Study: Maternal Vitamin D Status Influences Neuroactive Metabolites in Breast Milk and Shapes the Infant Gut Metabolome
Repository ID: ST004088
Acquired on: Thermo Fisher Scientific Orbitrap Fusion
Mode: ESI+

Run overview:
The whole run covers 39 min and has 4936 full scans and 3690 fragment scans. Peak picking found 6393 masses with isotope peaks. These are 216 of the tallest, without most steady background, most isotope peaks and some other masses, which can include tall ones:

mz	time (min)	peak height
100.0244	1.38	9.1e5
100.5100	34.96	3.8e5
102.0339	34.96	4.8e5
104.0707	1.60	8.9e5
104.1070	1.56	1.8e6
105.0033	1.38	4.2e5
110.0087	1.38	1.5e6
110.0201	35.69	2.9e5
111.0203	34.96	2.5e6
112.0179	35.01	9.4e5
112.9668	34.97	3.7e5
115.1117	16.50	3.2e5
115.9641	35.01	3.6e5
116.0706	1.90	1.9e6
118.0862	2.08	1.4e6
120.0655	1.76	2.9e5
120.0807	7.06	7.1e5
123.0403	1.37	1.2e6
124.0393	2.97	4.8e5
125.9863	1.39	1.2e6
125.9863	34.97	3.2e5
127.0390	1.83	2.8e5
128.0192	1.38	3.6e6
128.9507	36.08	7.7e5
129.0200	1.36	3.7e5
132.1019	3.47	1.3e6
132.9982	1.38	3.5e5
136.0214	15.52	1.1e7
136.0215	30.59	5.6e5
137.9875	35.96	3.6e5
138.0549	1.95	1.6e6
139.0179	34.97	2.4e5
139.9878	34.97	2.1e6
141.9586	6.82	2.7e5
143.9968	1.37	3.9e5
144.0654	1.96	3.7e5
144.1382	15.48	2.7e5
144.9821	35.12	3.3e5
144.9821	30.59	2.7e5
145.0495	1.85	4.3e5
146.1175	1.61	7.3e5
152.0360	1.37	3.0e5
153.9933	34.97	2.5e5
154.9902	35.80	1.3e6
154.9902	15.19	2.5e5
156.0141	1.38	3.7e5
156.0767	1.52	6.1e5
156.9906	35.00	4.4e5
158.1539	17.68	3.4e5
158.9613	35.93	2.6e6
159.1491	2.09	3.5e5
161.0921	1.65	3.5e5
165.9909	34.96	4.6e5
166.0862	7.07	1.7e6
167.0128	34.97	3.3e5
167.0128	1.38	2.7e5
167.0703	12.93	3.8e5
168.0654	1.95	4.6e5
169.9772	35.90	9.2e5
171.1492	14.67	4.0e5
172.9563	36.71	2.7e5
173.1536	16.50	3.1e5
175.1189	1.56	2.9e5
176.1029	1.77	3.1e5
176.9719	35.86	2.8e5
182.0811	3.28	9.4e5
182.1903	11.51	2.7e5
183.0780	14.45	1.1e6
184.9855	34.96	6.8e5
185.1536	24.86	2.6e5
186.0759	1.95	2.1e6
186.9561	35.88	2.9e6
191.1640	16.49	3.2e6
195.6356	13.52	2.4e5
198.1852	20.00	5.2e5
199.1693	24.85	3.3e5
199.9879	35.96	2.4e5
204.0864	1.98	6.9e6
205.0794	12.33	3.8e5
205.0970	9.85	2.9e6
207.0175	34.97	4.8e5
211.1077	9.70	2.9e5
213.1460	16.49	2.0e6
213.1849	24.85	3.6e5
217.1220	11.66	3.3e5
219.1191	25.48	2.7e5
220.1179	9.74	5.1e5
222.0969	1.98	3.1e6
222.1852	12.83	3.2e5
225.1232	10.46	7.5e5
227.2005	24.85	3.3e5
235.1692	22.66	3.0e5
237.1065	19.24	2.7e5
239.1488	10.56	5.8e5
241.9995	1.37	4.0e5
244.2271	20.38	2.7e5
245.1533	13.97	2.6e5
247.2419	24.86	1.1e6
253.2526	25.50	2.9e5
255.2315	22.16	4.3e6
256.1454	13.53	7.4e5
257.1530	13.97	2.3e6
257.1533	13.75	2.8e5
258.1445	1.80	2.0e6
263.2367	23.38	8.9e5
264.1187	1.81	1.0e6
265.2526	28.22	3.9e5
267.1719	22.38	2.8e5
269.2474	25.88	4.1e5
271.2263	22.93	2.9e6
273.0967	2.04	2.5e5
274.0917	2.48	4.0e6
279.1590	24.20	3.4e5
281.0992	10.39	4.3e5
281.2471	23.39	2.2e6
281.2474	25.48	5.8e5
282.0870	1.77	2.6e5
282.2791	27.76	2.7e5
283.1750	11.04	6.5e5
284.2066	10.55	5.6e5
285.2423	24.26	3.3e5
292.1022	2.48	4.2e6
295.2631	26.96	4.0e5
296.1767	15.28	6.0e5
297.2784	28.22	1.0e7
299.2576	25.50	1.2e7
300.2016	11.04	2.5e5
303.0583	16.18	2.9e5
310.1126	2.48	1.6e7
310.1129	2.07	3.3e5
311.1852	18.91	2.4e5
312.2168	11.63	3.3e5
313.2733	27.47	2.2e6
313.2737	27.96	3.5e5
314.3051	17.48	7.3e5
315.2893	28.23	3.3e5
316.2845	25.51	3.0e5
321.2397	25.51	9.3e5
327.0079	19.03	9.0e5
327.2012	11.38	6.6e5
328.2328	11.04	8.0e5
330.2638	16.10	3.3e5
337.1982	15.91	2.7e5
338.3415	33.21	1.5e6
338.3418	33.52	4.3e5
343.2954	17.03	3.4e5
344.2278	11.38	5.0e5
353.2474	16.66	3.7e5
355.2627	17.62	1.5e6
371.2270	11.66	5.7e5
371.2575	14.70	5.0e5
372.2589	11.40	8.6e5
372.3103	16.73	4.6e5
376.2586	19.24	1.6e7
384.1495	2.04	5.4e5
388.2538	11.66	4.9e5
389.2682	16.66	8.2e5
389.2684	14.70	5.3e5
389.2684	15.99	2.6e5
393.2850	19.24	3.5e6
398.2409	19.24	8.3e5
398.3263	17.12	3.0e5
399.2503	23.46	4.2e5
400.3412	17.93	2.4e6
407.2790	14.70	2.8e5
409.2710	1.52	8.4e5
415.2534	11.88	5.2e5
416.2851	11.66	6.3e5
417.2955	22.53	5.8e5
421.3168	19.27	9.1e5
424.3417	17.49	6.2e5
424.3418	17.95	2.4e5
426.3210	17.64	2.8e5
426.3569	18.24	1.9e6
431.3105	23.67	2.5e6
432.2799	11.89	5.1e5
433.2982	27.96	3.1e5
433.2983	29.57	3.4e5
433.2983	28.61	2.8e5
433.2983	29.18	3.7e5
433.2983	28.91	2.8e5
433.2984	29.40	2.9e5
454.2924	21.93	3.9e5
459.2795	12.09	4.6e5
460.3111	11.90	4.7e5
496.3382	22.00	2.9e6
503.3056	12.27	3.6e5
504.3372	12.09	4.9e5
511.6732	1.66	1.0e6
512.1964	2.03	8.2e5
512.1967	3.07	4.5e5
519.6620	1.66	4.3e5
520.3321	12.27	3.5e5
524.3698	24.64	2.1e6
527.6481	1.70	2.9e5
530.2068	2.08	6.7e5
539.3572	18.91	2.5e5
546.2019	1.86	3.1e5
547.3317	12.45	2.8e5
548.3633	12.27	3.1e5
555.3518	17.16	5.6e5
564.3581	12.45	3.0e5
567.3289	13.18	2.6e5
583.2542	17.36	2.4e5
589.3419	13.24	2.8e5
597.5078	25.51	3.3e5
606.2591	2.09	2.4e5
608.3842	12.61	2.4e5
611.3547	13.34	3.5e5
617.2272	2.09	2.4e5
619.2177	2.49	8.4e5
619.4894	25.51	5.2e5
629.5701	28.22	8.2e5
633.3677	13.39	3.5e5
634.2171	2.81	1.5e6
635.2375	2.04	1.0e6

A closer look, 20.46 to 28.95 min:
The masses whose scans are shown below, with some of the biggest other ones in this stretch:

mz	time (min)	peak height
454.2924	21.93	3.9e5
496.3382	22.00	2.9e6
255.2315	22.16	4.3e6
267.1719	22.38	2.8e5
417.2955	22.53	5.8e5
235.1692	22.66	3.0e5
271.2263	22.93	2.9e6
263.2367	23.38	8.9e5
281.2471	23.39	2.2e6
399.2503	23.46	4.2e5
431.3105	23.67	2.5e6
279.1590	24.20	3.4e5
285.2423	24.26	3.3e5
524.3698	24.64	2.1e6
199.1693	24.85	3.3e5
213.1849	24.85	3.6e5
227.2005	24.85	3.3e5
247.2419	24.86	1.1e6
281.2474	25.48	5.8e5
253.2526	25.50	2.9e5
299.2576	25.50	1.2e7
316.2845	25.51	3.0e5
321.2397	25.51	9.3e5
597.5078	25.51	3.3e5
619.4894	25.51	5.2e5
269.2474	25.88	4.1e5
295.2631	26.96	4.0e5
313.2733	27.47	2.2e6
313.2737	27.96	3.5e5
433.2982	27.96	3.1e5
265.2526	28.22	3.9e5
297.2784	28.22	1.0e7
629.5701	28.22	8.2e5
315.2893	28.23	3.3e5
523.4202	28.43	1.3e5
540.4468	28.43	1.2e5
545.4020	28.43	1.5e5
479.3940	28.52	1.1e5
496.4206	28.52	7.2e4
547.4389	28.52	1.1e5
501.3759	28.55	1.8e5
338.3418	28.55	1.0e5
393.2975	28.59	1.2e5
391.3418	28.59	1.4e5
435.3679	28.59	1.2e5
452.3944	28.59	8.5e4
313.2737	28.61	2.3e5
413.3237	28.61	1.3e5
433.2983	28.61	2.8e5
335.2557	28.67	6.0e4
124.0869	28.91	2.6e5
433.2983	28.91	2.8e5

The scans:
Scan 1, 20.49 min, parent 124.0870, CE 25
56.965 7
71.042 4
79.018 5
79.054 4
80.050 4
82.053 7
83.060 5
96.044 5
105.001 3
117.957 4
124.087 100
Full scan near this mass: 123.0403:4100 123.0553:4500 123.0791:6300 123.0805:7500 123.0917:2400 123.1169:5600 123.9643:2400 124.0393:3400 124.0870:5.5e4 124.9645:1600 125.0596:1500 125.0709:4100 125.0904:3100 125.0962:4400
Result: Tentative composition C6H10N3+. A better scan would help confirm this.

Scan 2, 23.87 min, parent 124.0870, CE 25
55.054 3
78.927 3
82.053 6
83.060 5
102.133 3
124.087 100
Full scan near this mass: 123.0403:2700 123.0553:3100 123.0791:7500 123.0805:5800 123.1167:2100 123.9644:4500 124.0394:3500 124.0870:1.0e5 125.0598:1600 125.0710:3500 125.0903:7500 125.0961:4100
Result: Ion formula C6H10N3+; adduct and structure open.

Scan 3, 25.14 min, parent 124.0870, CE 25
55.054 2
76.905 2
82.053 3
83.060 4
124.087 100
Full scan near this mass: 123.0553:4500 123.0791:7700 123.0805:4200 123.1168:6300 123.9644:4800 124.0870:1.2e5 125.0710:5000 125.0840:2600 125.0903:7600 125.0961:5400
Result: Ion formula C6H10N3+; adduct and structure open.

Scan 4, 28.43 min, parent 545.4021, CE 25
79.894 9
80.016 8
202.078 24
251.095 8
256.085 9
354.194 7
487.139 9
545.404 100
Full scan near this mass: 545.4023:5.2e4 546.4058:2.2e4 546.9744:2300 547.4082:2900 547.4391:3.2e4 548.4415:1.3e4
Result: Tentative composition C28H58NaO8+. This ion alone may not settle the call.

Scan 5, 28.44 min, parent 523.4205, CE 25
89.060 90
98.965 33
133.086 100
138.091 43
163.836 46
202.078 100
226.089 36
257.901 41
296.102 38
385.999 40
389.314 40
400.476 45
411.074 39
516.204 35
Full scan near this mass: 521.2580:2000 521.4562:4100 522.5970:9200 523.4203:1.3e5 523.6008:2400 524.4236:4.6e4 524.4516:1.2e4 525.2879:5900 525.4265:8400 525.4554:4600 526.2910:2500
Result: Comes out with scan 4, and the two masses fit one molecule, C28H58O8, as [M+Na]+ there and [M+H]+ here. The ion is then C28H59O8+.

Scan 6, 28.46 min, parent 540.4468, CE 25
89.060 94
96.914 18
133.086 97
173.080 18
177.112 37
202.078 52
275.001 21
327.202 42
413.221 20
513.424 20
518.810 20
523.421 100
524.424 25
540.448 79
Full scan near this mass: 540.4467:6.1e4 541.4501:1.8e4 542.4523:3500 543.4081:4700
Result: Appears at about the same time as scan 4, and the two masses fit one molecule, C28H58O8, as [M+Na]+ there and [M+NH4]+ here. So this ion is probably C28H62NO8+.
Chance of each structure for C28H58O8 [M+NH4]+: 46% CCCCCCCCCCCCCCOCCOCCOCCOCCOCCOCCOCCO; 3% CCCCCCCCCCCCC(C)OCCOCCOCCOCCOCCOCCOCCO (in silico); 51% none of these

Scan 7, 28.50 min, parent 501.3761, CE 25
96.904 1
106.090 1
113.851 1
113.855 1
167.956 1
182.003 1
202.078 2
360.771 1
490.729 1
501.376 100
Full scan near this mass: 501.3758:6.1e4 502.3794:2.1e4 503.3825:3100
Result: Tentative composition C26H54NaO7+. This ion alone may not settle the call.

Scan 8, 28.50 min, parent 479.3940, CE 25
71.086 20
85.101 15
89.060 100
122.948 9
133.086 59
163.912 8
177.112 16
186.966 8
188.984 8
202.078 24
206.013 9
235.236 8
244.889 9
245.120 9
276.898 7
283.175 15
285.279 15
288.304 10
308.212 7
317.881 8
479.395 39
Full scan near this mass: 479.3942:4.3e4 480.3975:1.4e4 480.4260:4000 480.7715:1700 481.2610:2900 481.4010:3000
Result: Elutes with scan 7, and the two masses fit one molecule, C26H54O7, as [M+Na]+ there and [M+H]+ here. That would make the ion C26H55O7+.
Chance of each structure for C26H54O7 [M+H]+: 29% 3,6,9,12,15,18-Hexaoxadotriacontan-1-ol, CCCCCCCCCCCCCCOCCOCCOCCOCCOCCOCCO; 5% CCCCCCCCOCCOCCOCCOCCOCCOCCOCCCCCC; 4% CCCCCCCCCCOCCOCCOCCOCCOCCOCCCCCCO; 4% CCCCCCCCCCCCCCC(O)COCCOCCOCCOCCOCCO; 3% CCCCCCCOCCOCCOCCOCCOCCOCCOCCCCCCC; 55% none of these

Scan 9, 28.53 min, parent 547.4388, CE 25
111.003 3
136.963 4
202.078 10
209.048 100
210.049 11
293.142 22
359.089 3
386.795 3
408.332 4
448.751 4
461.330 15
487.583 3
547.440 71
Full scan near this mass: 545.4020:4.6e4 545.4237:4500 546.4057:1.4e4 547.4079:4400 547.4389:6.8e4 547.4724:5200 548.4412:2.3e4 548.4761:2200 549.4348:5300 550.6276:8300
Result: Formula candidates: C31H63O5S+ 0.32.

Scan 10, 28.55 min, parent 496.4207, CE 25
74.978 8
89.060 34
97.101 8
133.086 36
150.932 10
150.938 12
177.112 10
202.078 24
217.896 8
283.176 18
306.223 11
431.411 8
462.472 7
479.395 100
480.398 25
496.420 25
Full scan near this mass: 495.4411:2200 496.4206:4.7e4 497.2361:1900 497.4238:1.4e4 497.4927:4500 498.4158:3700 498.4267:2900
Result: Appears at about the same time as scan 8, and together they fit one molecule, C26H54O7, as [M+H]+ there and [M+NH4]+ here. Precursor loses NH3 to 479.395. [M+NH4]+ of C26H54O7; a weak lead is 3,6,9,12,15,18-Hexaoxadotriacontan-1-ol, CCCCCCCCCCCCCCOCCOCCOCCOCCOCCOCCO or something close to it. Likely class: Organooxygen compounds.

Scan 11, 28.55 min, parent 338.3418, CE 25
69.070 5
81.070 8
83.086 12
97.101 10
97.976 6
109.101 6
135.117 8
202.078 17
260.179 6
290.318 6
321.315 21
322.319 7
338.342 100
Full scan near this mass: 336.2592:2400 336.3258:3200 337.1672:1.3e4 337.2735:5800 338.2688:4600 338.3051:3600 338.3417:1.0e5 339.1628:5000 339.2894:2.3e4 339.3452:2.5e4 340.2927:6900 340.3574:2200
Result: Ion formula C22H44NO+; adduct and structure open.

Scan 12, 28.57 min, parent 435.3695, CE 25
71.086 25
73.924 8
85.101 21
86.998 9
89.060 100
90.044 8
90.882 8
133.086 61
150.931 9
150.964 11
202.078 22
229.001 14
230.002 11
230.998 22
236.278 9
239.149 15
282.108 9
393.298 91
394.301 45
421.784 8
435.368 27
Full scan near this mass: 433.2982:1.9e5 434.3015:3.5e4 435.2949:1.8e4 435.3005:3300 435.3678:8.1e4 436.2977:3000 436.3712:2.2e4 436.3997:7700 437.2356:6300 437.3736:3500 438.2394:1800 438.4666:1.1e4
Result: Tentative composition C24H51O6+. The call may need more than this one scan.
Chance of each structure for C24H50O6 [M+H]+: 30% CCCCCCCCCCCCCCOCCOCCOCCOCCOCCO; 70% none of these

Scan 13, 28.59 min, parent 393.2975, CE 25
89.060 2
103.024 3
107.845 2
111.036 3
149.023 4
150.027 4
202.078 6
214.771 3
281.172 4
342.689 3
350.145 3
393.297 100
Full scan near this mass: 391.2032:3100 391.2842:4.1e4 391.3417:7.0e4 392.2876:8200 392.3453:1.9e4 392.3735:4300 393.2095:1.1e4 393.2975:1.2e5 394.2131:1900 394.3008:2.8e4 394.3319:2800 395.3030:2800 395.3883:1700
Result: Tentative composition C22H42NaO4+.

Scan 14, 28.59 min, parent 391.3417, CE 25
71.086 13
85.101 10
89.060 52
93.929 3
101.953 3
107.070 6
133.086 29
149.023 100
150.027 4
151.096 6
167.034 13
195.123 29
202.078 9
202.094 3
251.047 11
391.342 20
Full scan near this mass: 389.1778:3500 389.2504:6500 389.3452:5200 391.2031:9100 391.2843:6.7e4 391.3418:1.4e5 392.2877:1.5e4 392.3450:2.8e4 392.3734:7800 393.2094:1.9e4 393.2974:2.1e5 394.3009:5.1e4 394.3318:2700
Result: Ion formula C22H47O5+; adduct and structure open.

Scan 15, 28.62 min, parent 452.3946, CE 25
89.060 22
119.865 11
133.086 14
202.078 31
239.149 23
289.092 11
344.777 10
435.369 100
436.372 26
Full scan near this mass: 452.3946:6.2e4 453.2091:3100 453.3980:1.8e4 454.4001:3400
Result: Precursor loses NH3 to 435.369. Tentative composition C24H54NO6+.
Chance of each structure for C24H50O6 [M+NH4]+: 30% CCCCCCCCCCCCCCOCCOCCOCCOCCOCCO; 70% none of these

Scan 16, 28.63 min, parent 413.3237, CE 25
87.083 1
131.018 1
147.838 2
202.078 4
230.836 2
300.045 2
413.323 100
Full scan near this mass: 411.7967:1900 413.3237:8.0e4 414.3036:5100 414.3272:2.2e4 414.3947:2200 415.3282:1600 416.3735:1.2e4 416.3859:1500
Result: Ion formula C22H46NaO5+; adduct and structure open. This ion alone may not settle the call.

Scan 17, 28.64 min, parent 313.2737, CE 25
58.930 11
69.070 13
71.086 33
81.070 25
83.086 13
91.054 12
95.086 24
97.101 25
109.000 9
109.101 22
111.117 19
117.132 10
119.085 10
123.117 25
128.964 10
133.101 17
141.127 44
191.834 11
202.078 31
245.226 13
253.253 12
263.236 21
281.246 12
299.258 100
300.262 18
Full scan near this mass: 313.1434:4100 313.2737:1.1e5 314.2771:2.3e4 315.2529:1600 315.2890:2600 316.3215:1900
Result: Likely formula C19H36O3 ([M+H]+, ion C19H37O3+). Likely class: Fatty Acyls.

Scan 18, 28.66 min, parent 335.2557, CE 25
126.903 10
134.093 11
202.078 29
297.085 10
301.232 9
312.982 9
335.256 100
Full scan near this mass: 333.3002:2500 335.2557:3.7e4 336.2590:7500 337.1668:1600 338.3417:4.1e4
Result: Ion formula C19H36NaO3+; adduct and structure open. This ion alone may not settle the call.

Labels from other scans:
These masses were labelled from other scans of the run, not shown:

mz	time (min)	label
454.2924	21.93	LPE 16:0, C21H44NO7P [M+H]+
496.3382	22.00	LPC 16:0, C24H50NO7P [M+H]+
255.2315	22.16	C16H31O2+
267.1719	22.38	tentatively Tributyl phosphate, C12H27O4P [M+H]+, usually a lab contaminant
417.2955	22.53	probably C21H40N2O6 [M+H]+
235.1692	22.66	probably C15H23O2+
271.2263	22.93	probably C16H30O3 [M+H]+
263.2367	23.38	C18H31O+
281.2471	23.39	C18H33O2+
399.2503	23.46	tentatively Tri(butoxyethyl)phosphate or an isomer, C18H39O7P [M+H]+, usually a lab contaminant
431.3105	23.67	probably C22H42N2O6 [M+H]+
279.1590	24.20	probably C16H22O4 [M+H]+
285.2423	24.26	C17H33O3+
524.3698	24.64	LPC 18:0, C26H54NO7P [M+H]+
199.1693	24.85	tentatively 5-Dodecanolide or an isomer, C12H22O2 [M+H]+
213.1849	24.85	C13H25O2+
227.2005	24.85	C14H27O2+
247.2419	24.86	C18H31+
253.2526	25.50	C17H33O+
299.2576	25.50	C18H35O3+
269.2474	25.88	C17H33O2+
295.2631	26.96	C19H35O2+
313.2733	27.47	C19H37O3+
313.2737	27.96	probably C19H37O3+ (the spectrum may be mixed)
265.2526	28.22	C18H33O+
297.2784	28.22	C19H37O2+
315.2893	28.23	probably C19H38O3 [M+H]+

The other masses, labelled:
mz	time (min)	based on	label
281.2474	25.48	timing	probably [M+H-H2O]+ of the molecule that gives 299.2576 (C18H34O3)
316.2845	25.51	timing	probably [M+NH4]+ of the molecule that gives 299.2576 (C18H34O3)
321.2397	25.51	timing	probably [M+Na]+ of the molecule that gives 299.2576 (C18H34O3)
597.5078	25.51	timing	probably [2M+H]+ of the molecule that gives 299.2576 (C18H34O3)
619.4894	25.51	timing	probably [2M+Na]+ of the molecule that gives 299.2576 (C18H34O3)
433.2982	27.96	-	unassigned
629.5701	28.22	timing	probably [2M+H]+ of the molecule that gives 315.2893 (C19H38O3)
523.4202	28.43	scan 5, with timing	probably [M+H]+ of the molecule that gives 540.4468 (C28H58O8), in a PEG-type series, so probably a contaminant
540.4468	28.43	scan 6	probably C28H58O8 [M+NH4]+, in a PEG-type series, so probably a contaminant
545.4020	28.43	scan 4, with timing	probably [M+Na]+ of the molecule that gives 540.4468 (C28H58O8), in a PEG-type series, so probably a contaminant
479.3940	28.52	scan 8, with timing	probably [M+H]+ of the molecule that gives 496.4206 (tentatively 3,6,9,12,15,18-Hexaoxadotriacontan-1-ol or an isomer), usually a lab contaminant
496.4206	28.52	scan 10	tentatively 3,6,9,12,15,18-Hexaoxadotriacontan-1-ol or an isomer, C26H54O7 [M+NH4]+, usually a lab contaminant
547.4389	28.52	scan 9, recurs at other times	unassigned (perhaps background, or a peak's tail)
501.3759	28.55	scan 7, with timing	probably [M+Na]+ of the molecule that gives 496.4206 (tentatively 3,6,9,12,15,18-Hexaoxadotriacontan-1-ol or an isomer), usually a lab contaminant
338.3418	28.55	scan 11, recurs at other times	C22H44NO+ (perhaps background, or a peak's tail)
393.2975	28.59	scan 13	tentatively C22H42NaO4+
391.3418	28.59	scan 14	probably C22H47O5+, in a PEG-type series, so probably a contaminant
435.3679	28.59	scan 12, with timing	C24H51O6+, probably an in-source fragment of the molecule that gives 452.3944 (tentatively C24H54NO6+), in a PEG-type series, so probably a contaminant
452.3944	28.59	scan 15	tentatively C24H54NO6+, in a PEG-type series, so probably a contaminant
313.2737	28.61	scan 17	probably C19H36O3 [M+H]+
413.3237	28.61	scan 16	probably C22H46NaO5+, in a PEG-type series, so probably a contaminant
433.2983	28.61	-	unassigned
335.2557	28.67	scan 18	probably C19H36NaO3+
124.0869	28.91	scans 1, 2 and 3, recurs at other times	tentatively C6H10N3+ (perhaps background, or a peak's tail)
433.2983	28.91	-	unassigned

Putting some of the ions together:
- At 25.50 min, 6 masses probably come from one molecule, C18H34O3: 299.2576 [M+H]+, 321.2397 [M+Na]+, 316.2845 [M+NH4]+, 281.2474 [M+H-H2O]+, 597.5078 [2M+H]+ and 619.4894 [2M+Na]+.
- At 28.23 min, 2 masses probably come from one molecule, C19H38O3: 315.2893 [M+H]+ and 629.5701 [2M+H]+.
- At 28.43 min, 3 masses probably come from one molecule, C28H58O8, in a PEG-type series, so probably a contaminant: 540.4468 [M+NH4]+, 523.4202 [M+H]+ and 545.4020 [M+Na]+.
- At 28.52 min, 3 masses probably come from one molecule, tentatively 3,6,9,12,15,18-Hexaoxadotriacontan-1-ol or an isomer (C26H54O7), usually a lab contaminant: 496.4206 [M+NH4]+, 479.3940 [M+H]+ and 501.3759 [M+Na]+.